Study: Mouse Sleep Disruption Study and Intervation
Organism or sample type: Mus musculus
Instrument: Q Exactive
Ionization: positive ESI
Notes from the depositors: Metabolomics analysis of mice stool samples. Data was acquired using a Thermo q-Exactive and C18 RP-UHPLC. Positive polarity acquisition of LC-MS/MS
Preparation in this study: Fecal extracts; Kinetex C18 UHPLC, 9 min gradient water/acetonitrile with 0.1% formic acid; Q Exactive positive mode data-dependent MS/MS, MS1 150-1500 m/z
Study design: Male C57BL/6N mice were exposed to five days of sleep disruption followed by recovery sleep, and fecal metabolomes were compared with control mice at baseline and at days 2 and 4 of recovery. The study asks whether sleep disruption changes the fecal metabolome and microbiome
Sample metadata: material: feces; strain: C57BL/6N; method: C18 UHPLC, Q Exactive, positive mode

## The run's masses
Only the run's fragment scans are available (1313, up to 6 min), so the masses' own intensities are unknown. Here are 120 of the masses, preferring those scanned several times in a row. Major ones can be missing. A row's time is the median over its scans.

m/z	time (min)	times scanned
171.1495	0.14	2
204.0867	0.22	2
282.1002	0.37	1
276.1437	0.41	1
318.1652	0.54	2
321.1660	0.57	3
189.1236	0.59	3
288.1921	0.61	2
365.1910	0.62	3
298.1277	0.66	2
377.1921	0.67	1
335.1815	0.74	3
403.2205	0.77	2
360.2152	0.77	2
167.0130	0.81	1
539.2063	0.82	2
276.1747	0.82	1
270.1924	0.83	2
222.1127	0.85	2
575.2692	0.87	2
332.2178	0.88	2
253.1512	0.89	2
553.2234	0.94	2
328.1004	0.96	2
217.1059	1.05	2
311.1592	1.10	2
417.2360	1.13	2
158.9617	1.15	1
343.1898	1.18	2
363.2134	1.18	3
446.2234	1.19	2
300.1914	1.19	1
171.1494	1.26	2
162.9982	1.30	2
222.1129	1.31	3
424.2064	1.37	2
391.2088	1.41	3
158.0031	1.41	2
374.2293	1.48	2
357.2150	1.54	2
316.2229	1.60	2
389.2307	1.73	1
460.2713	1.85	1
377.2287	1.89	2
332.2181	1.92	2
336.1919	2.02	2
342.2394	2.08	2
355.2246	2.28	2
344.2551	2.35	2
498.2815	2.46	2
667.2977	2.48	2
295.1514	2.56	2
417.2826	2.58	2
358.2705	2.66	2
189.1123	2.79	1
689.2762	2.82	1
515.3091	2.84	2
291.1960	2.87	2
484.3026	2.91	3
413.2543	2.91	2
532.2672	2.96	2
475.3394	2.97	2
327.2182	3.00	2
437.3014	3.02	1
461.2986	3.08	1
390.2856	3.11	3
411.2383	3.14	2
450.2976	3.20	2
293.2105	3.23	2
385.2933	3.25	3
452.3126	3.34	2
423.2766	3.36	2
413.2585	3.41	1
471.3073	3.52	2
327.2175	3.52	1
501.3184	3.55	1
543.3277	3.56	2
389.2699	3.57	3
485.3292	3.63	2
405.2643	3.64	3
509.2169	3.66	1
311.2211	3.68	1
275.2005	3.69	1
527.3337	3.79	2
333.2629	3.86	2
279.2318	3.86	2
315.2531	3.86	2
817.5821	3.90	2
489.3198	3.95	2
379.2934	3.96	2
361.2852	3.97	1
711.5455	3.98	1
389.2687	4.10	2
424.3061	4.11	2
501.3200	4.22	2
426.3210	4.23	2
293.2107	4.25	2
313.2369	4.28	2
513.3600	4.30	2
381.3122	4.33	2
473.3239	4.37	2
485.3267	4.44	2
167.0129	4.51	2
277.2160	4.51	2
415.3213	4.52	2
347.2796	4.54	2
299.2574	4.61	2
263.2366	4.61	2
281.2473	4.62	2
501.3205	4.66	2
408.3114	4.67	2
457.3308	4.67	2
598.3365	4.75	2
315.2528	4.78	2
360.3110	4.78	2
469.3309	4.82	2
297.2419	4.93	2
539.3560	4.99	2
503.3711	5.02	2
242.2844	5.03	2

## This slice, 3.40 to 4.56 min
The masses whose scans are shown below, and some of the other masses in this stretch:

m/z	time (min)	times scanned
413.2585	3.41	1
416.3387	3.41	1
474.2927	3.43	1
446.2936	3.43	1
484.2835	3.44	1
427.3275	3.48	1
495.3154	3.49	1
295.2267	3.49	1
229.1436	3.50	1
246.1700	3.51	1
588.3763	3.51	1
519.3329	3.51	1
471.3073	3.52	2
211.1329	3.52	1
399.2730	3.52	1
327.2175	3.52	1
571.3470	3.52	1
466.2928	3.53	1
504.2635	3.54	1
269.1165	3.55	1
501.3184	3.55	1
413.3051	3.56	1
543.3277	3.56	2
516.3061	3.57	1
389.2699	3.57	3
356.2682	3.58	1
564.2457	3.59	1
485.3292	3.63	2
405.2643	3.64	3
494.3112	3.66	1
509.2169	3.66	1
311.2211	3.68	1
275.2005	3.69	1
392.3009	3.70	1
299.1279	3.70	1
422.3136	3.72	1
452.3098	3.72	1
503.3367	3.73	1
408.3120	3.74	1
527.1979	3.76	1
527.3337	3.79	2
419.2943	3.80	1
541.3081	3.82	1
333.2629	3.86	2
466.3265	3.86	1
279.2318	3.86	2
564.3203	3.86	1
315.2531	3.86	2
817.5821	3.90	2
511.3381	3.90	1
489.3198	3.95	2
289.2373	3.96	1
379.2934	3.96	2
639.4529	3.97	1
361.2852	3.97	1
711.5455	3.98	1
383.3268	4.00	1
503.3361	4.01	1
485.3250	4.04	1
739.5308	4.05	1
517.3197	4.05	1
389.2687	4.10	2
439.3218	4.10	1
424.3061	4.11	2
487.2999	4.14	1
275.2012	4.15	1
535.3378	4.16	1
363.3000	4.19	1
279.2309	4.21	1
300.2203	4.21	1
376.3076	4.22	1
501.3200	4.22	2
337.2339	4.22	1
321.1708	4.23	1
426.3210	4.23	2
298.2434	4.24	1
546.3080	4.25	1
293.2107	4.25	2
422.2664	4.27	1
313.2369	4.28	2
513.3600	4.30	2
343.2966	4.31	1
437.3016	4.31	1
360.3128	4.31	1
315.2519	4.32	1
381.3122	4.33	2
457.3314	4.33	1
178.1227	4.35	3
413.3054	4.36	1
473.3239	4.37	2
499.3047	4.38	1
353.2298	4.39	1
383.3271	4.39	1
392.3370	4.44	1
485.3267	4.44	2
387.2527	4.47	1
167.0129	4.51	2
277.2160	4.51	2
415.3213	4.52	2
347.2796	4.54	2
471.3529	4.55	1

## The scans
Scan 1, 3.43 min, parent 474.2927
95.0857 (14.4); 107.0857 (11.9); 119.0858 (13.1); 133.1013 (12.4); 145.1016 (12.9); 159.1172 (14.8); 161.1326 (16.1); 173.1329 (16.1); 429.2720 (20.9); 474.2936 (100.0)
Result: Ion C24H41N3NaO5+, likely [M+Na]+ of C24H41N3O5; structure open. This ion alone may not settle the call.
Assigned peaks: 95.0857: C7H11+ | 107.0857: C8H11+ | 119.0858: C9H11+ | 133.1013: C10H13+ | 145.1016: C11H13+ | 159.1172: C12H15+ | 161.1326: C12H17+ | 173.1329: C13H17+ | 429.2720: C23H38N2NaO4+ (CH3NO lost) | 474.2936: C24H41N3NaO5+ precursor

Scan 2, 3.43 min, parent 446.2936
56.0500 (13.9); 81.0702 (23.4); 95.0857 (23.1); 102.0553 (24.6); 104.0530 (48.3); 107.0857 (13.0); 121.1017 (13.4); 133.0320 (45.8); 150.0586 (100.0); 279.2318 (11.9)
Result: Ion C23H44NO5S+, likely [M+H]+ of C23H43NO5S; structure open. A better scan would help confirm this.
Assigned peaks: 56.0500: C3H6N+ | 81.0702: C6H9+ | 95.0857: C7H11+ | 102.0553: C4H8NO2+ | 104.0530: C4H10NS+ | 107.0857: C8H11+ | 121.1017: C9H13+ | 133.0320: C5H9O2S+ | 150.0586: C5H12NO2S+ | 279.2318: C18H31O2+

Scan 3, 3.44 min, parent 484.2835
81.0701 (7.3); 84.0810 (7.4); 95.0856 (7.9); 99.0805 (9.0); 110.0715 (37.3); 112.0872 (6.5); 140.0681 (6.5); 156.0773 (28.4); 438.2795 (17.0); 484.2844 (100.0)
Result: Losses from the precursor: CH2O2 to 438.2795. By mass alone: 95.0856 C7H11+, 84.0810 C5H10N+, 81.0701 C6H9+. Possible markers: 84.0810 (lysine or pipecolate immonium). Tentative formulas, best first: C24H42N3O5S+ 0.33.

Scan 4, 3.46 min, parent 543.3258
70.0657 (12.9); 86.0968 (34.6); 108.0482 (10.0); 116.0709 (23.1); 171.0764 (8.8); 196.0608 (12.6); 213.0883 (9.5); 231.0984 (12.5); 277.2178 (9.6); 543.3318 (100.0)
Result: By mass alone: 171.0764 C7H11N2O3+, 116.0709 C5H10NO2+, 86.0968 C5H12N+, 70.0657 C4H8N+. Possible markers: 86.0968 (leucine or isoleucine immonium), 70.0657 (proline immonium).

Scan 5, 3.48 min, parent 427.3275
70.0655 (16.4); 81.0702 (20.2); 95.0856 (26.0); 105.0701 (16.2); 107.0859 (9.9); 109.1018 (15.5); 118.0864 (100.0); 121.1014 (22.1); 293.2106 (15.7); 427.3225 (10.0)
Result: By mass alone: 121.1014 C9H13+, 118.0864 C5H12NO2+, 109.1018 C8H13+, 107.0859 C8H11+, 105.0701 C8H9+, 95.0856 C7H11+, 81.0702 C6H9+, 70.0655 C4H8N+. Possible markers: 70.0655 (proline immonium). Tentative formulas, best first: C22H43N4O4+ 0.19.

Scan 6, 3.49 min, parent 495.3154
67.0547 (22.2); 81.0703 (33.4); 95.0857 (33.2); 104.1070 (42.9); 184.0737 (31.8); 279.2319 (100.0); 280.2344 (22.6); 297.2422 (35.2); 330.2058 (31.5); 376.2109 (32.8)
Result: By mass alone: 104.1070 C5H14NO+, 95.0857 C7H11+, 81.0703 C6H9+, 67.0547 C5H7+. Possible markers: 104.1070 (choline).

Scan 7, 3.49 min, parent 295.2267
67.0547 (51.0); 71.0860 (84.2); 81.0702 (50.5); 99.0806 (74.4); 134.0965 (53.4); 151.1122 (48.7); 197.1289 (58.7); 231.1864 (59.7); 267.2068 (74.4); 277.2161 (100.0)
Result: Losses from the precursor: H2O to 277.2161. By mass alone: 151.1122 C10H15O+, 81.0702 C6H9+, 71.0860 C5H11+, 67.0547 C5H7+.

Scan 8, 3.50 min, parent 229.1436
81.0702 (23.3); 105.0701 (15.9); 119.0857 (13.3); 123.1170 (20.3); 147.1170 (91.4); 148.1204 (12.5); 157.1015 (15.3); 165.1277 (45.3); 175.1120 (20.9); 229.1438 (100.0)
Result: Tentative: FA 12:2;O2 (C12H20O4, [M+H]+).
Assigned peaks: 81.0702: C6H9+ | 105.0701: C8H9+ | 119.0857: C9H11+ | 123.1170: C9H15+ | 147.1170: C11H15+ | 157.1015: C12H13+ | 165.1277: C11H17O+ (CH2O2 + H2O lost) | 175.1120: C12H15O+ (3 H2O lost) | 229.1438: C12H21O4+ precursor

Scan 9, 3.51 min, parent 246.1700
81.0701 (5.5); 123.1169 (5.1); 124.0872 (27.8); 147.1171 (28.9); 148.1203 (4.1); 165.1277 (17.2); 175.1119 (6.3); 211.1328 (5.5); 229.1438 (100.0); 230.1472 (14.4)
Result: Appears at about the same time as scan 8, and together they fit one molecule, C12H20O4, as [M+H]+ there and [M+NH4]+ here. Tentatively the lipid FA 12:2;O2 (C12H20O4, [M+NH4]+).
Assigned peaks: 81.0701: C6H9+ | 123.1169: C9H15+ | 147.1171: C11H15+ | 165.1277: C11H17O+ | 175.1119: C12H15O+ | 211.1328: C12H19O3+ (H2O + NH3 lost) | 229.1438: C12H21O4+ (NH3 lost)

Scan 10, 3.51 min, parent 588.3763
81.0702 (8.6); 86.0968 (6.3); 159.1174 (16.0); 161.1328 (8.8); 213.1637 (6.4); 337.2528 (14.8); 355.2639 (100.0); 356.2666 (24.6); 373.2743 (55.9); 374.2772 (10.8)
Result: Ion C30H54NO10+, likely [M+NH4]+ of C30H50O10; structure open. Some main peaks are unassigned, so the spectrum may be mixed.

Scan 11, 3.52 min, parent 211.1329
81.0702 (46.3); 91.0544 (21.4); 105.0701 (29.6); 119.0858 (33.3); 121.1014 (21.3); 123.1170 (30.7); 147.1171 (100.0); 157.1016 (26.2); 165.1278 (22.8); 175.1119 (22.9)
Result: Elutes with scan 8, and together they fit one molecule, C12H20O4, as [M+H]+ there and [M+H-H2O]+ here. Tentatively the lipid FA 12:2;O2 (C12H20O4, [M+H-H2O]+).
Assigned peaks: 81.0702: C6H9+ | 91.0544: C7H7+ | 105.0701: C8H9+ | 119.0858: C9H11+ (C3H8O3 lost) | 121.1014: C9H13+ (C3H6O3 lost) | 123.1170: C9H15+ (C3H4O3 lost) | 147.1171: C11H15+ (CH2O2 + H2O lost) | 157.1016: C12H13+ (3 H2O lost) | 165.1278: C11H17O+ (CH2O2 lost) | 175.1119: C12H15O+ (2 H2O lost)

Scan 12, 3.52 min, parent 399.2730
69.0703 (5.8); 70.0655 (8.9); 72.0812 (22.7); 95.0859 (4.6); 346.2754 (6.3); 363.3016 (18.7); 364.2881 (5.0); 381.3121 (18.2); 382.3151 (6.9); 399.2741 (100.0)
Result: By mass alone: 95.0859 C7H11+, 72.0812 C4H10N+, 70.0655 C4H8N+, 69.0703 C5H9+. Possible markers: 70.0655 (proline immonium).

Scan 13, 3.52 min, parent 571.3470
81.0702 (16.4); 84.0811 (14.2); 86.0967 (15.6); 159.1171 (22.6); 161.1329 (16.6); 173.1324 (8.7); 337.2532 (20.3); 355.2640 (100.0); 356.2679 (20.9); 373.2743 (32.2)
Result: Comes out with scan 10, and together they fit one molecule, C30H50O10, as [M+NH4]+ there and [M+H]+ here. Going by this scan only: By mass alone: 173.1324 C13H17+, 161.1329 C12H17+, 159.1171 C12H15+, 86.0967 C5H12N+, 84.0811 C5H10N+, 81.0702 C6H9+. Possible markers: 86.0967 (leucine or isoleucine immonium).

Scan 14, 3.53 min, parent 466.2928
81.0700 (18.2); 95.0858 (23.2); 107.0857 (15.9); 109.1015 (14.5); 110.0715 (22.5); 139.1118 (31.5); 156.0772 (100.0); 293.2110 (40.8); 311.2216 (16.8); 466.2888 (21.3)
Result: By mass alone: 109.1015 C8H13+, 107.0857 C8H11+, 95.0858 C7H11+, 81.0700 C6H9+. Tentative formulas, best first: C24H40N3O6+ 0.29.

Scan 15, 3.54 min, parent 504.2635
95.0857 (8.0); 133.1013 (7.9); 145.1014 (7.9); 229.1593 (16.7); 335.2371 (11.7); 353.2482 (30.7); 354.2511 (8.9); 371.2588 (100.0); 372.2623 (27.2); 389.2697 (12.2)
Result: Ion formula C24H42NO8S+; adduct and structure open.

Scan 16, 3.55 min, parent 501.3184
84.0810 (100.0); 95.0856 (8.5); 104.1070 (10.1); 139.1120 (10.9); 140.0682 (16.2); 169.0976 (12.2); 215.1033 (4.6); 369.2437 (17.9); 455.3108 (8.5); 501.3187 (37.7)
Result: Tentative formulas, best first: C25H45N2O8+ 0.62. The first would be C25H44N2O8 as [M+H]+. If C25H45N2O8+: assigned ions: 455.3108 C24H43N2O6+, 369.2437 C24H33O3+, 215.1033 C9H15N2O4+, 169.0976 C8H13N2O2+, 139.1120 C9H15O+, 104.1070 C5H14NO+, 95.0856 C7H11+, 84.0810 C5H10N+.

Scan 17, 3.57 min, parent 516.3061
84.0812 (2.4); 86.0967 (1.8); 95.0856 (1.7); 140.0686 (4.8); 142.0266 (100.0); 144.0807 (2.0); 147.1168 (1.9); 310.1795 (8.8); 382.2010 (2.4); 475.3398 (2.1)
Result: Best ion formula, uncertain: C26H47NO7P+. A better scan would help confirm this.
Assigned peaks: 142.0266: C2H9NO4P+ | 310.1795: C13H29NO5P+
Chance of each structure for C26H46NO7P [M+H]+: 11% AKML C, CC1CCCC=CCCCCCCCCC(O)CC=CC(OP(=O)(O)OCCN)CC=CC(=O)O1 | 89% something else

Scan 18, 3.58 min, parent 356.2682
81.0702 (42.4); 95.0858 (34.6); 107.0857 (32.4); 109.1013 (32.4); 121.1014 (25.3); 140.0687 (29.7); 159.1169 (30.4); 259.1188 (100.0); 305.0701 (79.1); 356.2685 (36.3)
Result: By mass alone: 159.1169 C12H15+, 121.1014 C9H13+, 109.1013 C8H13+, 107.0857 C8H11+, 95.0858 C7H11+, 81.0702 C6H9+.

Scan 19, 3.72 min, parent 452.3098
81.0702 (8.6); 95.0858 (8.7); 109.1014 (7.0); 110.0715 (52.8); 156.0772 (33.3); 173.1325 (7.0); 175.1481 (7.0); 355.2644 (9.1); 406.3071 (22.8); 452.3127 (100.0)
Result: Best ion formula, uncertain: C24H42N3O5+. A better scan would help confirm this.
Assigned peaks: 81.0702: C6H9+ | 95.0858: C7H11+ | 109.1014: C8H13+ | 110.0715: C5H8N3+ | 156.0772: C6H10N3O2+ | 173.1325: C13H17+ | 175.1481: C13H19+ | 355.2644: C22H33N3O+• | 406.3071: C23H40N3O3+ (CH2O2 lost) | 452.3127: C24H42N3O5+ precursor

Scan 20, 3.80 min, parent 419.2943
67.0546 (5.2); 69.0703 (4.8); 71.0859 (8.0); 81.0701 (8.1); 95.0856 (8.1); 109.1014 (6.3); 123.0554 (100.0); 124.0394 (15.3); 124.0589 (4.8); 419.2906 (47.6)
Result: Best ion formula, uncertain: C29H39O2+. Possibly formed in the source. Some main peaks are unassigned, so the spectrum may be mixed.

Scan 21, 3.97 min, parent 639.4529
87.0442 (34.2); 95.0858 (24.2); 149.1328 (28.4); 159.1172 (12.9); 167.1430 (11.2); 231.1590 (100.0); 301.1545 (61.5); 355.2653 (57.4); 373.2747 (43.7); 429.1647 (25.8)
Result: By mass alone: 159.1172 C12H15+, 149.1328 C11H17+, 95.0858 C7H11+, 87.0442 C4H7O2+.

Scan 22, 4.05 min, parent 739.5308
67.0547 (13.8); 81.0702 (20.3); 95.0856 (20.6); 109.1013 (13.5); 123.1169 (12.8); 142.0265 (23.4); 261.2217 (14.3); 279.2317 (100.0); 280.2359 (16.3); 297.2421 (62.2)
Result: By mass alone: 123.1169 C9H15+, 109.1013 C8H13+, 95.0856 C7H11+, 81.0702 C6H9+, 67.0547 C5H7+.

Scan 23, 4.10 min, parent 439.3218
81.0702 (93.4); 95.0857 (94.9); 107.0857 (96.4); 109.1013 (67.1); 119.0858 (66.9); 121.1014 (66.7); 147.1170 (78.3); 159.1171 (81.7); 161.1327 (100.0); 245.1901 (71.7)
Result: By mass alone: 161.1327 C12H17+, 159.1171 C12H15+, 147.1170 C11H15+, 121.1014 C9H13+, 119.0858 C9H11+, 109.1013 C8H13+, 107.0857 C8H11+, 95.0857 C7H11+, 81.0702 C6H9+.

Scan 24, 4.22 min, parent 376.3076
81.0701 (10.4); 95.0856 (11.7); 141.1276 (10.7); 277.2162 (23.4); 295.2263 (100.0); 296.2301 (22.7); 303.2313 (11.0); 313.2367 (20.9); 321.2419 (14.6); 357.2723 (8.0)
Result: Ion C20H42NO5+, likely [M+NH4]+ of C20H38O5; structure open. Class: Fatty Acyls.
Assigned peaks: 81.0701: C6H9+ | 95.0856: C7H11+ | 141.1276: C9H17O+ | 277.2162: C18H29O2+ | 295.2263: C18H31O3+ | 313.2367: C18H33O4+

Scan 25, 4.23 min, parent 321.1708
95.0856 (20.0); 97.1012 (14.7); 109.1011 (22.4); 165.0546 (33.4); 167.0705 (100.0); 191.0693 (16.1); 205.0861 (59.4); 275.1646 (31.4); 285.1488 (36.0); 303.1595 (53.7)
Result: Ion formula C18H25O5+; adduct and structure open.
Assigned peaks: 95.0856: C7H11+ | 97.1012: C7H13+ | 109.1011: C8H13+ | 165.0546: C9H9O3+ | 167.0705: C9H11O3+ | 191.0693: C11H11O3+ | 205.0861: C12H13O3+ | 275.1646: C17H23O3+ (CH2O2 lost) | 285.1488: C18H21O3+ (2 H2O lost) | 303.1595: C18H23O4+ (H2O lost)

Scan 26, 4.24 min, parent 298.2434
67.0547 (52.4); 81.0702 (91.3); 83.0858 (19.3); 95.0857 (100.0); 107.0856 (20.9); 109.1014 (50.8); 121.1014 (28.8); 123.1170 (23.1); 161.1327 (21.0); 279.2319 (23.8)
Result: By mass alone: 95.0857 C7H11+, 83.0858 C6H11+, 81.0702 C6H9+, 67.0547 C5H7+.

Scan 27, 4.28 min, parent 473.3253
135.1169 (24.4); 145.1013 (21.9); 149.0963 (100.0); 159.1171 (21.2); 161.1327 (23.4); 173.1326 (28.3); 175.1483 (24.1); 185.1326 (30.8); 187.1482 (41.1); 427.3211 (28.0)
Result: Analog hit: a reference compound | C=C(C)C1CCC2(C(=O)O)CCC3(C)C(CCC4C5(C)CCC(=O)C(C)(C)C5C(O)CC43C)C12 | [M+H]+ | delta +1.9793 | +O -CH2. That gives C29H44O5 ([M+H]+). The formula is firmer than the structure.
Assigned peaks: 135.1169: C10H15+ | 145.1013: C11H13+ | 149.0963: C10H13O+ | 159.1171: C12H15+ | 161.1327: C12H17+ | 173.1326: C13H17+ | 175.1483: C13H19+ | 185.1326: C14H17+ | 187.1482: C14H19+

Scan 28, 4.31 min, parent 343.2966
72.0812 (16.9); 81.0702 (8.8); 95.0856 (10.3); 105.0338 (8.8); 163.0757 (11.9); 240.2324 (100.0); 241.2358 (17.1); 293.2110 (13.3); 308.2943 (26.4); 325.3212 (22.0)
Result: Ion formula C19H39N2O3+; adduct and structure open. Class: Carboxylic acids and derivatives.
Assigned peaks: 72.0812: C4H10N+ | 81.0702: C6H9+ | 95.0856: C7H11+ | 105.0338: C7H5O+ | 163.0757: C10H11O2+ | 240.2324: C15H30NO+

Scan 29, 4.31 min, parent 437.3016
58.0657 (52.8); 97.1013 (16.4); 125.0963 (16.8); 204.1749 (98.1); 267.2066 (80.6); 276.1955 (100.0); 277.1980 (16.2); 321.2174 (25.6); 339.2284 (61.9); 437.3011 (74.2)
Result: Best ion formula, uncertain: C24H41N2O5+.
Assigned peaks: 58.0657: C3H8N+ | 97.1013: C7H13+ | 125.0963: C8H13O+ | 204.1749: C14H22N+ | 267.2066: C15H27N2O2+ | 276.1955: C17H26NO2+ | 321.2174: C18H29N2O3+ | 339.2284: C18H31N2O4+ (C6H10O lost) | 437.3011: C24H41N2O5+ precursor

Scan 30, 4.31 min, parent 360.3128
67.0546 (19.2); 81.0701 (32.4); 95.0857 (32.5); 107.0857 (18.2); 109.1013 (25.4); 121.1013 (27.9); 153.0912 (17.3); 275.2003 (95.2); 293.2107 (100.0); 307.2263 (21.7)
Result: Ion C20H42NO4+, likely [M+NH4]+ of C20H38O4; structure open.
Assigned peaks: 67.0546: C5H7+ | 81.0701: C6H9+ | 95.0857: C7H11+ | 107.0857: C8H11+ | 109.1013: C8H13+ | 121.1013: C9H13+ | 153.0912: C9H13O2+

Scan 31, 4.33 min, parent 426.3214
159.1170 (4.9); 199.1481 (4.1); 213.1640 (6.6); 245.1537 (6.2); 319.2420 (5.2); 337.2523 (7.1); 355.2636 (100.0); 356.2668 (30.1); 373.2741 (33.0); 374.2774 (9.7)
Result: [M+NH4]+, C24H40O5, C12(C)C(O)CC3C(C(O)CC4CC(O)CCC43C)C1CCC2C(C)CCC(=O)O, cholic acid [level 2].
Assigned peaks: 159.1170: C12H15+ | 199.1481: C15H19+ | 213.1640: C16H21+ | 337.2523: C24H33O+ | 355.2636: C24H35O2+ | 373.2741: C24H37O3+ (2 H2O + NH3 lost)

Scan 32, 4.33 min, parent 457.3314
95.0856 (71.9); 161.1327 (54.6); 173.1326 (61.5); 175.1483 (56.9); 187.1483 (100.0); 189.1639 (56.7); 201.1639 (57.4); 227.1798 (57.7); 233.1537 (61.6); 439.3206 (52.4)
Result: Level 3: related to the [M+H]+ ion of Platanic acid, CC(=O)C1CCC2(C(=O)O)CCC3(C)C(CCC4C5(C)CCC(O)C(C)(C)C5CCC43C)C12, with -H2 (-2.0157 Da). So [M+H]+ of C29H44O4. Likely change: two fewer hydrogens (one more ring or double bond). The scaffold is a hypothesis.
Assigned peaks: 95.0856: C7H11+ | 161.1327: C12H17+ | 173.1326: C13H17+ | 175.1483: C13H19+ | 187.1483: C14H19+ | 189.1639: C14H21+ | 201.1639: C15H21+ | 233.1537: C15H21O2+ | 439.3206: C29H43O3+ (H2O lost)

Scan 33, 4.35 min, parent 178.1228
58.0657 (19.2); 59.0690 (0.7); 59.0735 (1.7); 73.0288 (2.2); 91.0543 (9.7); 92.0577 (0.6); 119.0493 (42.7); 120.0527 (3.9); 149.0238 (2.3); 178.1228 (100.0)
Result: Ion formula C11H16NO+; adduct and structure open.
Assigned peaks: 58.0657: C3H8N+ | 91.0543: C7H7+ (C4H9NO lost) | 119.0493: C8H7O+ (C3H9N lost) | 178.1228: C11H16NO+ precursor
Chance of each structure for C11H16NO [M]+: 34% (3-formylphenyl)methyl-trimethylazanium, C[N+](C)(C)Cc1cccc(C=O)c1 | 27% (2-formylphenyl)methyl-trimethylazanium, C[N+](C)(C)Cc1ccccc1C=O | 16% trimethyl(phenacyl)azanium, C[N+](C)(C)CC(=O)c1ccccc1 | 4% (4-formylphenyl)methyl-trimethylazanium, C[N+](C)(C)Cc1ccc(C=O)cc1 | 19% something else

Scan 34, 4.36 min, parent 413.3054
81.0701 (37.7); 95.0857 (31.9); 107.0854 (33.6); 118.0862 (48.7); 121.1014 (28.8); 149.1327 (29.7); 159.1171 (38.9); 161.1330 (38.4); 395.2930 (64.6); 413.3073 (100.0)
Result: Ion formula C27H41O3+; adduct and structure open.
Assigned peaks: 81.0701: C6H9+ | 95.0857: C7H11+ | 107.0854: C8H11+ | 121.1014: C9H13+ | 149.1327: C11H17+ | 159.1171: C12H15+ | 161.1330: C12H17+ | 395.2930: C27H39O2+ (H2O lost) | 413.3073: C27H41O3+ precursor
Chance of each structure: 7% Calcipotriol, C=C1C(=CC=C2CCCC3(C)C2CCC3C(C)C=CC(O)C2CC2)CC(O)CC1O as [M+H]+ | 3% CC(CCC(O)C(C)C(=O)O)C1CCC2C3C(O)C=C4CC(O)CCC4(C)C3CCC12C as [M+H-2H2O]+ | 90% something else

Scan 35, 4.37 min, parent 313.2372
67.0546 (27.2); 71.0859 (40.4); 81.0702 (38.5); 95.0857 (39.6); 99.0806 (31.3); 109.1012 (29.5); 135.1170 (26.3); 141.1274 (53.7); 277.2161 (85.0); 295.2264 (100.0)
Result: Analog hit: FA 18:2;O3 | [M+H-H2O]+ | delta +2.0157 | +H2. That gives C18H33O4+. Reads as two more hydrogens (a reduced form). The link is tentative.
Assigned peaks: 67.0546: C5H7+ | 71.0859: C5H11+ | 81.0702: C6H9+ | 95.0857: C7H11+ | 99.0806: C6H11O+ | 109.1012: C8H13+ | 135.1170: C10H15+ | 277.2161: C18H29O2+ (2 H2O lost) | 295.2264: C18H31O3+ (H2O lost)

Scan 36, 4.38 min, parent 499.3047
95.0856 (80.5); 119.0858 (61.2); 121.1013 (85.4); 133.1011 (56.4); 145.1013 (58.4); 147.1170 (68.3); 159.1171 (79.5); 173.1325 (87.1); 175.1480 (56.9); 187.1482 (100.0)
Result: Level 3: related to the [M+H]+ ion of ilexgeninA, CC1CCC2(C(=O)O)CCC3(C)C(=CCC4C5(C)CCC(O)C(C)(C(=O)O)C5CCC43C)C2C1(C)O, with -H4 (-4.0313 Da). Likely C30H42O6, observed as [M+H]+. The formula is firmer than the structure.
Assigned peaks: 95.0856: C7H11+ | 119.0858: C9H11+ | 121.1013: C9H13+ | 133.1011: C10H13+ | 145.1013: C11H13+ | 147.1170: C11H15+ | 159.1171: C12H15+ | 173.1325: C13H17+ | 175.1480: C13H19+ | 187.1482: C14H19+

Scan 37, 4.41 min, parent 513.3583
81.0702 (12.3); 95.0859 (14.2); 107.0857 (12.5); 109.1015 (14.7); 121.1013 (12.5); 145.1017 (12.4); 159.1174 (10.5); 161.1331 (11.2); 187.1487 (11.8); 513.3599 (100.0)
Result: Ion formula C32H49O5+; adduct and structure open. Class: Prenol lipids.
Assigned peaks: 81.0702: C6H9+ | 95.0859: C7H11+ | 107.0857: C8H11+ | 109.1015: C8H13+ | 121.1013: C9H13+ | 145.1017: C11H13+ | 159.1174: C12H15+ | 161.1331: C12H17+ | 187.1487: C14H19+ | 513.3599: C32H49O5+ precursor

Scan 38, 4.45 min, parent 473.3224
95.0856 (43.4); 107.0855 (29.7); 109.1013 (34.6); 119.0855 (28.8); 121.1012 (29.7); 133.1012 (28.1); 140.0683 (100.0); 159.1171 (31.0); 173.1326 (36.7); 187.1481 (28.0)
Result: Best ion formula, uncertain: C29H45O5+.
Assigned peaks: 95.0856: C7H11+ | 107.0855: C8H11+ | 109.1013: C8H13+ | 119.0855: C9H11+ | 121.1012: C9H13+ | 133.1012: C10H13+ | 159.1171: C12H15+ | 173.1326: C13H17+ | 187.1481: C14H19+

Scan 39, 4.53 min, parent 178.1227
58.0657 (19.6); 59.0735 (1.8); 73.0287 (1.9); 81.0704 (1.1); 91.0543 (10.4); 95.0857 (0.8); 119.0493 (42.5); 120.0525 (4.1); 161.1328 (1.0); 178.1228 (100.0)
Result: Ion formula C11H16NO+; adduct and structure open.
Assigned peaks: 58.0657: C3H8N+ | 91.0543: C7H7+ (C4H9NO lost) | 119.0493: C8H7O+ (C3H9N lost) | 178.1228: C11H16NO+ precursor
Chance of each structure for C11H16NO [M]+: 34% (3-formylphenyl)methyl-trimethylazanium, C[N+](C)(C)Cc1cccc(C=O)c1 | 27% (2-formylphenyl)methyl-trimethylazanium, C[N+](C)(C)Cc1ccccc1C=O | 16% trimethyl(phenacyl)azanium, C[N+](C)(C)CC(=O)c1ccccc1 | 4% (4-formylphenyl)methyl-trimethylazanium, C[N+](C)(C)Cc1ccc(C=O)cc1 | 19% something else

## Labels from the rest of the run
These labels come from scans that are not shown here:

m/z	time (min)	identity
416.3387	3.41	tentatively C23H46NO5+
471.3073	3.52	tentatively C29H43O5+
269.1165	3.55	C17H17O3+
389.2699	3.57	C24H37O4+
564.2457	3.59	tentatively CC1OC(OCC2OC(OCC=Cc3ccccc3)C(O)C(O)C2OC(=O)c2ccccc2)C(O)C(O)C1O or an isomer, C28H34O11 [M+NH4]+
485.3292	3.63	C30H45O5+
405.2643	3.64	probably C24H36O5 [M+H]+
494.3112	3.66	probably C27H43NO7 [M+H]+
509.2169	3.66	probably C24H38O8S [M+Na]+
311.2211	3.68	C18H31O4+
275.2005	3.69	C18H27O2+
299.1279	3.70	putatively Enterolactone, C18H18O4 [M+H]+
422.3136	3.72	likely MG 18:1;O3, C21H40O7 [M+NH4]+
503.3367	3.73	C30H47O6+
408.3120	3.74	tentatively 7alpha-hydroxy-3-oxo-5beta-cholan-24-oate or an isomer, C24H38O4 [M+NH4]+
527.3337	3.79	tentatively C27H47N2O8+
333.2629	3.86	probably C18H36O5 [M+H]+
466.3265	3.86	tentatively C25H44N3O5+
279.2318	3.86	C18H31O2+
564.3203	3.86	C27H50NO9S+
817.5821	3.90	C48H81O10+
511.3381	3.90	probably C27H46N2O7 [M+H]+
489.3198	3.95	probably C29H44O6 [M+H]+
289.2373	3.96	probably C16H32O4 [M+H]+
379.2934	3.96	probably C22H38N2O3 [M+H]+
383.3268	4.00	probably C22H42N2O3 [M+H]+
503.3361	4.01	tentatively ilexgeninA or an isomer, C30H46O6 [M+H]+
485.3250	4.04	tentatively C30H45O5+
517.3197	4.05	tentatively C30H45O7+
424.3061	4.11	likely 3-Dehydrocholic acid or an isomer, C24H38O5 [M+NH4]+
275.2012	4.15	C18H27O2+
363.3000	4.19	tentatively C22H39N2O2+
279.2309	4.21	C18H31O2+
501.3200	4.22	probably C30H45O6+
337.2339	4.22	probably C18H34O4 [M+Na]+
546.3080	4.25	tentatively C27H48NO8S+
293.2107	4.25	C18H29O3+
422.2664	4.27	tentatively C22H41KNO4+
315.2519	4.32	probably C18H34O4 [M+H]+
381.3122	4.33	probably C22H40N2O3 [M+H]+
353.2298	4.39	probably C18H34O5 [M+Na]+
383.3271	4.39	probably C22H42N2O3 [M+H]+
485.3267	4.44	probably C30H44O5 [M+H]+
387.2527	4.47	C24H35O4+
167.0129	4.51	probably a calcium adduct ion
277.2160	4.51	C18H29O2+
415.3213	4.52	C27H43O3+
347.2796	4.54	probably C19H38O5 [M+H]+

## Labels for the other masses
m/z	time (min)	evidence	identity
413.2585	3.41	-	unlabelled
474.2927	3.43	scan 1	probably C24H41N3O5 [M+Na]+
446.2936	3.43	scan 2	probably C23H43NO5S [M+H]+
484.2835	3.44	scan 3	unlabelled
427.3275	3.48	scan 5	unlabelled
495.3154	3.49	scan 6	unlabelled
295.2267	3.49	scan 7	unlabelled
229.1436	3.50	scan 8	tentatively FA 12:2;O2 or an isomer, C12H20O4 [M+H]+
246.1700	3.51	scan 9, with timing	probably [M+NH4]+ of the molecule that gives 229.1436 (tentatively FA 12:2;O2 or an isomer)
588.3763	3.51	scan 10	probably C30H50O10 [M+NH4]+ (the spectrum may be mixed)
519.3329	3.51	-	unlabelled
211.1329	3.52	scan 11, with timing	probably [M+H-H2O]+ of the molecule that gives 229.1436 (tentatively FA 12:2;O2 or an isomer)
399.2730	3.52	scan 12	unlabelled
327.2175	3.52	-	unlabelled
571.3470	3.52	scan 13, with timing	probably [M+H]+ of the molecule that gives 588.3763 (C30H50O10)
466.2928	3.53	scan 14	unlabelled
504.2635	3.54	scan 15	probably C24H42NO8S+
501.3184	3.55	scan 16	unlabelled
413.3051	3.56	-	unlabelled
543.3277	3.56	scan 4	unlabelled
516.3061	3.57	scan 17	tentatively C26H47NO7P+
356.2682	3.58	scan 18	unlabelled
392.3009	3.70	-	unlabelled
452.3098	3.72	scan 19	tentatively C24H42N3O5+
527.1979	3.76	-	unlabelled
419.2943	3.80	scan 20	tentatively C29H39O2+ (the spectrum may be mixed)
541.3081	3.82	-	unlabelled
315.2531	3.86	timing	probably [M+H-H2O]+ of the molecule that gives 333.2629 (C18H36O5)
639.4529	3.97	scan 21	unlabelled
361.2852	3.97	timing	probably [M+H-H2O]+ of the molecule that gives 379.2934 (C22H38N2O3)
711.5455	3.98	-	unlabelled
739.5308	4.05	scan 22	unlabelled
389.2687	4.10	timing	probably [M+H-H2O]+ of the molecule that gives 424.3061 (likely 3-Dehydrocholic acid or an isomer)
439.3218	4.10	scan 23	unlabelled
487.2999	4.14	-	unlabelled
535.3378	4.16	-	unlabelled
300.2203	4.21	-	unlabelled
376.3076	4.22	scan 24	probably C20H38O5 [M+NH4]+
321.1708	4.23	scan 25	C18H25O5+
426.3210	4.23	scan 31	putatively cholic acid, C24H40O5 [M+NH4]+
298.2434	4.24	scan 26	unlabelled
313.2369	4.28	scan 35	C18H33O4+
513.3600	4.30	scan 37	C32H49O5+
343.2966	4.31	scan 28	C19H39N2O3+
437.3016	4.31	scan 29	tentatively C24H41N2O5+
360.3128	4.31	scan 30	probably C20H38O4 [M+NH4]+
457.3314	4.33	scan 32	probably C29H44O4 [M+H]+
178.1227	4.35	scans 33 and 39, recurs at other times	C11H16NO+ (perhaps background, or a peak's tail)
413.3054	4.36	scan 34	C27H41O3+
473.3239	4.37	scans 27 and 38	probably C29H44O5 [M+H]+
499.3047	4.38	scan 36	probably C30H42O6 [M+H]+
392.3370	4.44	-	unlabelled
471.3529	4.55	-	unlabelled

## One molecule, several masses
- At 3.50 min, 3 masses probably come from one molecule, tentatively FA 12:2;O2 or an isomer (C12H20O4): 229.1436 [M+H]+, 246.1700 [M+NH4]+ and 211.1329 [M+H-H2O]+.
- At 3.51 min, 2 masses probably come from one molecule, C30H50O10: 588.3763 [M+NH4]+ and 571.3470 [M+H]+.
- At 3.86 min, 2 masses probably come from one molecule, C18H36O5: 333.2629 [M+H]+ and 315.2531 [M+H-H2O]+.
- At 3.96 min, 2 masses probably come from one molecule, C22H38N2O3: 379.2934 [M+H]+ and 361.2852 [M+H-H2O]+.
- At 4.11 min, 2 masses probably come from one molecule, likely 3-Dehydrocholic acid or an isomer (C24H38O5): 424.3061 [M+NH4]+ and 389.2687 [M+H-H2O]+.